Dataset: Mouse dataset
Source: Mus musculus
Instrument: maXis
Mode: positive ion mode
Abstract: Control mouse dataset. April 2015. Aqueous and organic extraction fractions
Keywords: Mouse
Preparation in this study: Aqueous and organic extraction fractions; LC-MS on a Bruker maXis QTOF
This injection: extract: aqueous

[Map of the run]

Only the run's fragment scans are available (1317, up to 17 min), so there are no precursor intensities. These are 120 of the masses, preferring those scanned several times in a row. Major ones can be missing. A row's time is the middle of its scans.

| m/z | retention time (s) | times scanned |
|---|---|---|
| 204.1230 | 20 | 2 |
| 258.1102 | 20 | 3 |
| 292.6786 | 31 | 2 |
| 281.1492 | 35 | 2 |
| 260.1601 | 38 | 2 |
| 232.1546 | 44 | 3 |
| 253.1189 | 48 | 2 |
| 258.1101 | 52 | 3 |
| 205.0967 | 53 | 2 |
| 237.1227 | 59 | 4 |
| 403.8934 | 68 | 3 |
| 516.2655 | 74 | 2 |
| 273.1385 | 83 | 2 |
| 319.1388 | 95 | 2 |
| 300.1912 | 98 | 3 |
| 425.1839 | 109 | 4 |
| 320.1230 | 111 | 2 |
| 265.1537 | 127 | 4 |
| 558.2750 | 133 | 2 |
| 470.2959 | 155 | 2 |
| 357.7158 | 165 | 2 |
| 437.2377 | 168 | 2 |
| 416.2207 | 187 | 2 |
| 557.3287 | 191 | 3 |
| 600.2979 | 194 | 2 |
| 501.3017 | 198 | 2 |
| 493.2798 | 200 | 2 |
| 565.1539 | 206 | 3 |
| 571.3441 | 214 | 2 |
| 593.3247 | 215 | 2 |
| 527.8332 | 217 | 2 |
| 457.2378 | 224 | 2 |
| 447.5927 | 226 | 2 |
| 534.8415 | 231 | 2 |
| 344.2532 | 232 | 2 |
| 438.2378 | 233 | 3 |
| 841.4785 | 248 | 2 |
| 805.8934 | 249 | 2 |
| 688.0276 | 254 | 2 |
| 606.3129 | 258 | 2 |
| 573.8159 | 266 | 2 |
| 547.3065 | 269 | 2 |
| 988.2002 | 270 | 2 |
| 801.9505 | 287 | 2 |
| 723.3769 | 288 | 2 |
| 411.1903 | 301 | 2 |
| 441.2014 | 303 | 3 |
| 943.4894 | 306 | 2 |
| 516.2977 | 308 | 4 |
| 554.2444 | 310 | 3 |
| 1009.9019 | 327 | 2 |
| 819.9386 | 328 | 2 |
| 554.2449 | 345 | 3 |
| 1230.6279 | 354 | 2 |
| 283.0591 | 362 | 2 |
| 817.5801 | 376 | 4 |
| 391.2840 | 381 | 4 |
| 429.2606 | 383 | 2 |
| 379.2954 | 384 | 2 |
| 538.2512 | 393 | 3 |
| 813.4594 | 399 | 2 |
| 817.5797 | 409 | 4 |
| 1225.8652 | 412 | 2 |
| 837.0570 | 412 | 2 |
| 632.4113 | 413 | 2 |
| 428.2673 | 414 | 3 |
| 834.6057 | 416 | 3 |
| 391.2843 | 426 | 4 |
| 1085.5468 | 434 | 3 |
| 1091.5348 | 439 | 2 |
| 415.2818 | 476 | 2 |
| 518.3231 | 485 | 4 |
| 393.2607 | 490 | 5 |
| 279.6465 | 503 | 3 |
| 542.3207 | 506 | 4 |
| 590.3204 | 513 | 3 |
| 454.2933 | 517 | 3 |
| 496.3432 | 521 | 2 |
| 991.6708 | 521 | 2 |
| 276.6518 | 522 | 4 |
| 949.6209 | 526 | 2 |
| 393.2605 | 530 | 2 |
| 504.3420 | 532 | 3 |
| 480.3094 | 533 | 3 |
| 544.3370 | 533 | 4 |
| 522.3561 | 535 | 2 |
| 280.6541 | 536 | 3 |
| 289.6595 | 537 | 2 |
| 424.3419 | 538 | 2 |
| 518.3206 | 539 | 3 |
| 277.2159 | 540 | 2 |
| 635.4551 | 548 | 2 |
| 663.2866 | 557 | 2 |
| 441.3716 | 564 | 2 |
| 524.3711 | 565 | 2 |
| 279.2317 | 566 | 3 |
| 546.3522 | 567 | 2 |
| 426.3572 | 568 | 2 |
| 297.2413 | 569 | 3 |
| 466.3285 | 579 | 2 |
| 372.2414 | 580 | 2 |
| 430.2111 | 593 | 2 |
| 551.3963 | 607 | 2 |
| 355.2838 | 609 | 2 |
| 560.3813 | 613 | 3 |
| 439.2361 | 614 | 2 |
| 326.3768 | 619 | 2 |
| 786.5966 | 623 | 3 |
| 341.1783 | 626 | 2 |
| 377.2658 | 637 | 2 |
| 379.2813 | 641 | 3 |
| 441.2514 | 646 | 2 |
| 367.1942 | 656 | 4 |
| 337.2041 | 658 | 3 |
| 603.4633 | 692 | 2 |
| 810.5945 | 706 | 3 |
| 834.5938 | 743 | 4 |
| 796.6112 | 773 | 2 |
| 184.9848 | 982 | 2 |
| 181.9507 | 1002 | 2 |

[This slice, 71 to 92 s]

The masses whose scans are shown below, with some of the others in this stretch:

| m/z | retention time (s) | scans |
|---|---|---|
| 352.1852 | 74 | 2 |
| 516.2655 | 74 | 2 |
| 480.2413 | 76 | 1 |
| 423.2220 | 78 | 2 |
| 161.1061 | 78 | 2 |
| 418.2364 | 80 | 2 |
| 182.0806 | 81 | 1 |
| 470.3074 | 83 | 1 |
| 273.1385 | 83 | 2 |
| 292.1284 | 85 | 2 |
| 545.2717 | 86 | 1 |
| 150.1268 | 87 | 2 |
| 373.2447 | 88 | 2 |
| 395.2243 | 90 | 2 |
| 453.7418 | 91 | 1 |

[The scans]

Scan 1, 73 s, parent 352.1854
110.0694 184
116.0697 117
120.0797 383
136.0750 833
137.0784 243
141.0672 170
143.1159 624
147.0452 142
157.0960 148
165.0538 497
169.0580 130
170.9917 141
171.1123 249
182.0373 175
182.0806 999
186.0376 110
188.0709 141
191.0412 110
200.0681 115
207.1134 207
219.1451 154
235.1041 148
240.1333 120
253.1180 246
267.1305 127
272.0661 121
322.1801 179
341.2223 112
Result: Best ion formula, uncertain: C17H26N3O5+.
Peak formulas, by exact mass: 116.0697: C5H10NO2+; 136.0750: C8H10NO+; 157.0960: C7H13N2O2+; 165.0538: C9H9O3+; 170.9917: C4HN3O5+•; 171.1123: C8H15N2O2+; 182.0806: C9H12NO3+; 188.0709: C11H10NO2+; 200.0681: C9H12O5+•; 207.1134: C11H15N2O2+; 240.1333: C11H18N3O3+; 253.1180: C12H17N2O4+
Ranked candidates for C17H25N3O5 [M+H]+: Gly-Leu-Tyr, CC(C)CC(NC(=O)CN)C(=O)NC(Cc1ccc(O)cc1)C(=O)O, p=23%; Gly-Ile-Tyr, CCC(C)C(NC(=O)CN)C(=O)NC(Cc1ccc(O)cc1)C(=O)O, p=7%; Val-Ala-Tyr, CC(NC(=O)C(N)C(C)C)C(=O)NC(Cc1ccc(O)cc1)C(=O)O, p=5%; Leu-Gly-Tyr, CC(C)CC(N)C(=O)NCC(=O)NC(Cc1ccc(O)cc1)C(=O)O, p=3%; Ala-Val-Tyr, CC(N)C(=O)NC(C(=O)NC(Cc1ccc(O)cc1)C(=O)O)C(C)C, p=3%; something else, p=59%

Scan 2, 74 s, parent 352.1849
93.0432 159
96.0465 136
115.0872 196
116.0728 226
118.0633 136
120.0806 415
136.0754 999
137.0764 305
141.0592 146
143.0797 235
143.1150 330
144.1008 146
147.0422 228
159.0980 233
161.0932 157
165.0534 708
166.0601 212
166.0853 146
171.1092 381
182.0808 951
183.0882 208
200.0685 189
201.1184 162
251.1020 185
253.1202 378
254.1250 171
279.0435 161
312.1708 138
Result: Low-mass fragments fit 115.0872 C5H11N2O+.

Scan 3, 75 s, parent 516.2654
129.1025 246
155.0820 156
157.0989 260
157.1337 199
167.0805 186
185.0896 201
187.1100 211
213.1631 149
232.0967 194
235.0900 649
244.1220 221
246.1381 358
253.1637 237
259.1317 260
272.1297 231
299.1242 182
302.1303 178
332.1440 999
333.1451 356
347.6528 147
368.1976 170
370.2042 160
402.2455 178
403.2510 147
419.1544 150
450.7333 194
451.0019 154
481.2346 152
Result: Low-mass fragments fit 157.1337 C8H17N2O+.

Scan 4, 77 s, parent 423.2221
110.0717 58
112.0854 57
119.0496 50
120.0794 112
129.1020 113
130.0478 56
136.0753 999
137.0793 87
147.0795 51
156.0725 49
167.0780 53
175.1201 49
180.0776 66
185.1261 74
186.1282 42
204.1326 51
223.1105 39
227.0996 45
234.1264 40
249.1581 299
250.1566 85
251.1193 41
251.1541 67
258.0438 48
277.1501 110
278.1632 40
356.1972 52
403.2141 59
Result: Best ion formula, uncertain: C20H31N4O6+.
Peak formulas, by exact mass: 110.0717: C5H8N3+; 119.0496: C8H7O+; 136.0753: C8H10NO+; 147.0795: C10H11O+; 186.1282: C13H16N+; 227.0996: C5H15N4O6+; 249.1581: C14H21N2O2+; 251.1541: C17H19N2+; 277.1501: C10H21N4O5+; 278.1632: C18H20N3+
Ranked candidates for C20H30N4O6 [M+H]+: Tyr-Leu-Gln, CC(C)CC(NC(=O)C(N)Cc1ccc(O)cc1)C(=O)NC(CCC(N)=O)C(=O)O, p=10%; Tyr-Ile-Gln, CCC(C)C(NC(=O)C(N)Cc1ccc(O)cc1)C(=O)NC(CCC(N)=O)C(=O)O, p=5%; Leu-Tyr-Gln, CC(C)CC(N)C(=O)NC(Cc1ccc(O)cc1)C(=O)NC(CCC(N)=O)C(=O)O, p=4%; something else, p=81%

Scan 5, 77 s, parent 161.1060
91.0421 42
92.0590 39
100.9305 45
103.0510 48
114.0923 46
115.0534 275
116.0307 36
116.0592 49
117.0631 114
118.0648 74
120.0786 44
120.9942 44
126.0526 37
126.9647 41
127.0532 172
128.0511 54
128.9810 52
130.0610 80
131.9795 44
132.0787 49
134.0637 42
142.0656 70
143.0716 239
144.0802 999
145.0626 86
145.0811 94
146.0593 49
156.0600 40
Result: Neutral losses: NH3 to 144.0802. Candidate ion formulas, none certain: C10H13N2+, score 0.83. If right, neutral C10H12N2, [M+H]+. Under C10H13N2+: assigned product ions: 144.0802 C10H10N+, 118.0648 C8H8N+, 115.0534 C9H7+.

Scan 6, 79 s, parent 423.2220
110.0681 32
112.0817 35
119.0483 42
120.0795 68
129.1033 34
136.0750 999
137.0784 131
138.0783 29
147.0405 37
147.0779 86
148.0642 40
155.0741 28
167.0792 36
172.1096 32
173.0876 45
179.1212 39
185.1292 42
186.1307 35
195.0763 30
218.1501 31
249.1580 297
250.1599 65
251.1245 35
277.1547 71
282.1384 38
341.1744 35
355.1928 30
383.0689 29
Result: Best ion formula, uncertain: C20H31N4O6+.
Peak formulas, by exact mass: 119.0483: C8H7O+; 136.0750: C8H10NO+; 185.1292: C9H17N2O2+; 249.1580: C14H21N2O2+; 277.1547: C15H21N2O3+
Ranked candidates for C20H30N4O6 [M+H]+: Tyr-Leu-Gln, CC(C)CC(NC(=O)C(N)Cc1ccc(O)cc1)C(=O)NC(CCC(N)=O)C(=O)O, p=7%; Leu-Tyr-Gln, CC(C)CC(N)C(=O)NC(Cc1ccc(O)cc1)C(=O)NC(CCC(N)=O)C(=O)O, p=4%; something else, p=89%

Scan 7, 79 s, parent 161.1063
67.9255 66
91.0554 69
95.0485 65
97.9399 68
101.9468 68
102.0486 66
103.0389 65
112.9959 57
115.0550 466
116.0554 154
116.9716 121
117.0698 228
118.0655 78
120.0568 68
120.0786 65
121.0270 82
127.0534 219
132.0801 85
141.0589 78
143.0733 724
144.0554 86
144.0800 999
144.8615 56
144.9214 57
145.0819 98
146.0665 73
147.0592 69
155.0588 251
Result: Likely Tryptamine, NCCc1c[nH]c2ccccc12 (C10H12N2, [M+H]+).
Peak formulas, by exact mass: 115.0550: C9H7+; 117.0698: C9H9+; 118.0655: C8H8N+; 132.0801: C9H10N+; 143.0733: C10H9N+•; 144.0800: C10H10N+
Ranked candidates for C10H12N2 [M+H]+: Tryptamine, NCCc1c[nH]c2ccccc12, p=79%; something else, p=21%

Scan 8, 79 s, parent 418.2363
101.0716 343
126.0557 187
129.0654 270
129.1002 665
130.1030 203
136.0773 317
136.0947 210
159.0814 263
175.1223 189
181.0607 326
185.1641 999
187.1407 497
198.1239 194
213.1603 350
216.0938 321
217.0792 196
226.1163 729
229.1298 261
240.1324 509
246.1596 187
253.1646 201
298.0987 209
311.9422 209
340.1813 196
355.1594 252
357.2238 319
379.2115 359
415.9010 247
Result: Low-mass fragments fit 129.0654 C5H9N2O2+, 126.0557 C6H8NO2+, 101.0716 C4H9N2O+.

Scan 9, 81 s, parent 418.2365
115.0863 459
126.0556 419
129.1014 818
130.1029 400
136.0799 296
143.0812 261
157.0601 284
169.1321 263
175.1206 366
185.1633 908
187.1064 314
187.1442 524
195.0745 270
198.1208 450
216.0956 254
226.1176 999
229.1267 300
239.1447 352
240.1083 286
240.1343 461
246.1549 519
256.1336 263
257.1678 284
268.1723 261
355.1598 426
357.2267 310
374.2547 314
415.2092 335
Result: Low-mass fragments fit 157.0601 C6H9N2O3+, 143.0812 C6H11N2O2+, 126.0556 C6H8NO2+, 115.0863 C5H11N2O+.

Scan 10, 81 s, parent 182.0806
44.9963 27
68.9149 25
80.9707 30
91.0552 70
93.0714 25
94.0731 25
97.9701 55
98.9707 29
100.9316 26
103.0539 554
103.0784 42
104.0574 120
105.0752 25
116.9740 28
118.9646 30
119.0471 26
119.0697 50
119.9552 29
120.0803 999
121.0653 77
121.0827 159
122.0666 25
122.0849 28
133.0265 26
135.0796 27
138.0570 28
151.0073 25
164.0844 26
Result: Best ion formula, uncertain: C9H12NO3+. The call may need more than this one scan.
Peak formulas, by exact mass: 103.0539: C8H7+; 121.0653: C8H9O+
Ranked candidates for C9H11NO3 [M+H]+: 2-(4-hydroxyphenyl)ethyl carbamate, NC(=O)OCCc1ccc(O)cc1, p=25%; Styramate, NC(=O)OCC(O)c1ccccc1, p=11%; something else, p=64%

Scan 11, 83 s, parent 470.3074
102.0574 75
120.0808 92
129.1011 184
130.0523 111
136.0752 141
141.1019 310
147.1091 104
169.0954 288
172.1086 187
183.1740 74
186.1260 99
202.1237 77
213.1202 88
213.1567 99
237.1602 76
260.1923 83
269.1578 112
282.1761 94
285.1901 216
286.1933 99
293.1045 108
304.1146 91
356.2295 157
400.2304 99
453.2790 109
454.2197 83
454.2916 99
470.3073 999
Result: Neutral losses: NH3 to 453.2790.

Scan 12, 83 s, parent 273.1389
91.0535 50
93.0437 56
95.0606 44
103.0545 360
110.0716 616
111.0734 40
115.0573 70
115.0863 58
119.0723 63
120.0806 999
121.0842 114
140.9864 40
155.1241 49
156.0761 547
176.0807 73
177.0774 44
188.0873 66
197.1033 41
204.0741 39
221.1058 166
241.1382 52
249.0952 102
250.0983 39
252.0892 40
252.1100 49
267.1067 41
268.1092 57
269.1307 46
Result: Low-mass fragments fit 156.0761 C6H10N3O2+, 115.0863 C5H11N2O+, 103.0545 C8H7+.

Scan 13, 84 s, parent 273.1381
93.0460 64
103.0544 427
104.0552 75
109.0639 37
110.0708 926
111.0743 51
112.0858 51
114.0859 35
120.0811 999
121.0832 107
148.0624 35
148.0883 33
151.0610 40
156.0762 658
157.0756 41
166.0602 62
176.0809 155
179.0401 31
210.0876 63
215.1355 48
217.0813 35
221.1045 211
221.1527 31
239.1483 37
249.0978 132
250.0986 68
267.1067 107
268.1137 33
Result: Low-mass fragments fit 103.0544 C8H7+.

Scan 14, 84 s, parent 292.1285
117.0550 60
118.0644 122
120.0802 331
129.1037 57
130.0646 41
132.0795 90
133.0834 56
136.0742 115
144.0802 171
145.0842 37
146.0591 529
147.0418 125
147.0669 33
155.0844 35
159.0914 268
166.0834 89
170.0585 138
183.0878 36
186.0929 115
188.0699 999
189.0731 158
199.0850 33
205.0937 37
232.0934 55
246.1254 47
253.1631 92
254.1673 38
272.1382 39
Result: [M+H]+ of C14H17N3O4; a weak lead is NC(CO)C(=O)NC(Cc1c[nH]c2ccccc12)C(=O)O or something close to it.
Peak formulas, by exact mass: 117.0550: C5H9O3+; 118.0644: C8H8N+; 130.0646: C9H8N+; 144.0802: C10H10N+; 146.0591: C9H8NO+; 147.0418: C7H5N3O+•; 159.0914: C10H11N2+; 188.0699: C11H10NO2+

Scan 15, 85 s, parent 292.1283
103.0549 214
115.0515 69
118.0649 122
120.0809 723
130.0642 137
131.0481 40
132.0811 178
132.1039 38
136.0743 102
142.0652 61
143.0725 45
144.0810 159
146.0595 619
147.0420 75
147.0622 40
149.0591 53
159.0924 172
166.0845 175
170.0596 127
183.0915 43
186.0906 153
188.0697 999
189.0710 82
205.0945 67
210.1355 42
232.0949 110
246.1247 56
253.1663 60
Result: [M+H]+ of C14H17N3O4; a weak lead is NC(CO)C(=O)NC(Cc1c[nH]c2ccccc12)C(=O)O or something close to it.
Peak formulas, by exact mass: 103.0549: C8H7+; 118.0649: C8H8N+; 130.0642: C9H8N+; 132.0811: C9H10N+; 142.0652: C10H8N+; 144.0810: C10H10N+; 146.0595: C9H8NO+; 149.0591: C9H9O2+; 159.0924: C10H11N2+; 170.0596: C11H8NO+; 183.0915: C12H11N2+; 186.0906: C12H12NO+; 188.0697: C11H10NO2+; 246.1247: C13H16N3O2+

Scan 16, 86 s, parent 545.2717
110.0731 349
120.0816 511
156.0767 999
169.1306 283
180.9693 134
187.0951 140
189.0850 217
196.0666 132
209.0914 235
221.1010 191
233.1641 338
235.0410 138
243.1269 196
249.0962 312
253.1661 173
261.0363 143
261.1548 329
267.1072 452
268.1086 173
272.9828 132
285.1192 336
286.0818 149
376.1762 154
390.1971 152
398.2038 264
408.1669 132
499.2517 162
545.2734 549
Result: Best ion formula, uncertain: C26H37N6O7+.
Peak formulas, by exact mass: 156.0767: C6H10N3O2+; 209.0914: C10H13N2O3+; 221.1010: C9H17O6+; 233.1641: C14H21N2O+; 253.1661: C12H21N4O2+; 261.0363: C9H5N6O4+; 261.1548: C10H21N4O4+; 267.1072: C11H15N4O4+; 285.1192: C11H17N4O5+; 286.0818: C14H12N3O4+; 376.1762: C20H26NO6+; 390.1971: C15H28N5O7+; 398.2038: C17H28N5O6+; 408.1669: C23H24N2O5+•; 545.2734: C26H37N6O7+ precursor

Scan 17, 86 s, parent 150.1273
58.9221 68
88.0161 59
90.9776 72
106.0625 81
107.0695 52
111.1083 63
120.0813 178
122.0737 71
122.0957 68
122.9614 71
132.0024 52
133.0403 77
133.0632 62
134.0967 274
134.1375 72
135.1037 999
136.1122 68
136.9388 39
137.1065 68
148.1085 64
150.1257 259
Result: Best ion formula, uncertain: C10H16N+. The call may need more than this one scan.
Peak formulas, by exact mass: 122.0957: C8H12N+; 134.0967: C9H12N+; 135.1037: C9H13N+•; 136.1122: C9H14N+; 150.1257: C10H16N+ precursor

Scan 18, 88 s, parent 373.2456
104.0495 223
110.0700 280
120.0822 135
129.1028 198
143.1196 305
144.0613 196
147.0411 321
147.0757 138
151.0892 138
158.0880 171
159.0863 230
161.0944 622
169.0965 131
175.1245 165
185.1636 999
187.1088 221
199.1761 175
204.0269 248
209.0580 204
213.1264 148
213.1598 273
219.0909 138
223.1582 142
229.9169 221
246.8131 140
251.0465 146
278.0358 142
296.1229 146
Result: Low-mass fragments fit 147.0757 C5H11N2O3+, 104.0495 C7H6N+.

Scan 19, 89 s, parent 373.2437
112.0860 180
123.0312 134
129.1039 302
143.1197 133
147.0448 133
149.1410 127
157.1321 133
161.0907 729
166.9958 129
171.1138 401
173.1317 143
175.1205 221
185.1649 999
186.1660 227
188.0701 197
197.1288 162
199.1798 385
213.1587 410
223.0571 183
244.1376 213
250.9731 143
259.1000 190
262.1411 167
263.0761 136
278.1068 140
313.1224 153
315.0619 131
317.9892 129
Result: Best ion formula, uncertain: C17H33N4O5+.

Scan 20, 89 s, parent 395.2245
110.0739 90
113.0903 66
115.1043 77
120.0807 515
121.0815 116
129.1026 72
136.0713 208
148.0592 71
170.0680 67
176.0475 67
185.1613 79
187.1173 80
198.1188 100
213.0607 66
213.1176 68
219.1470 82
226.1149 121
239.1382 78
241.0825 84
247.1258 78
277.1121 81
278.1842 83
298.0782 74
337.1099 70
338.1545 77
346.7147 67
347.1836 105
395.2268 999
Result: No annotation.

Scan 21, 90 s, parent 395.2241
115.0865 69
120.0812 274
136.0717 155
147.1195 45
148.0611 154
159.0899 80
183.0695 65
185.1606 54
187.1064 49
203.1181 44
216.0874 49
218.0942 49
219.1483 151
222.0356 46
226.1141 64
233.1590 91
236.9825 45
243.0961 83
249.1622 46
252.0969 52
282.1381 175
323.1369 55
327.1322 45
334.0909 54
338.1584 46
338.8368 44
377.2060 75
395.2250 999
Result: Low-mass fragments fit 115.0865 C5H11N2O+.

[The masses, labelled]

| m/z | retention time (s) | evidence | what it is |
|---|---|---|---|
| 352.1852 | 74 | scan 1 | tentatively C17H26N3O5+ |
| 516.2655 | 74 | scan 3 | no label |
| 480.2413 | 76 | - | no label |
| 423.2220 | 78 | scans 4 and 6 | tentatively C20H31N4O6+ |
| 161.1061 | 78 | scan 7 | likely Tryptamine, C10H12N2 [M+H]+ |
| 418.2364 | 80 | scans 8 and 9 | no label |
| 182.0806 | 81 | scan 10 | tentatively C9H12NO3+ |
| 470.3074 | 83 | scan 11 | no label |
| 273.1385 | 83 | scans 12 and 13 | no label |
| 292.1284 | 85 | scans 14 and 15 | tentatively NC(CO)C(=O)NC(Cc1c[nH]c2ccccc12)C(=O)O or an isomer, C14H17N3O4 [M+H]+ |
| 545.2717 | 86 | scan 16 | tentatively C26H37N6O7+ |
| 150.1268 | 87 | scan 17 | tentatively C10H16N+ |
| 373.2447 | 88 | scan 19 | tentatively C17H33N4O5+ |
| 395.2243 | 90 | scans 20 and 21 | no label |
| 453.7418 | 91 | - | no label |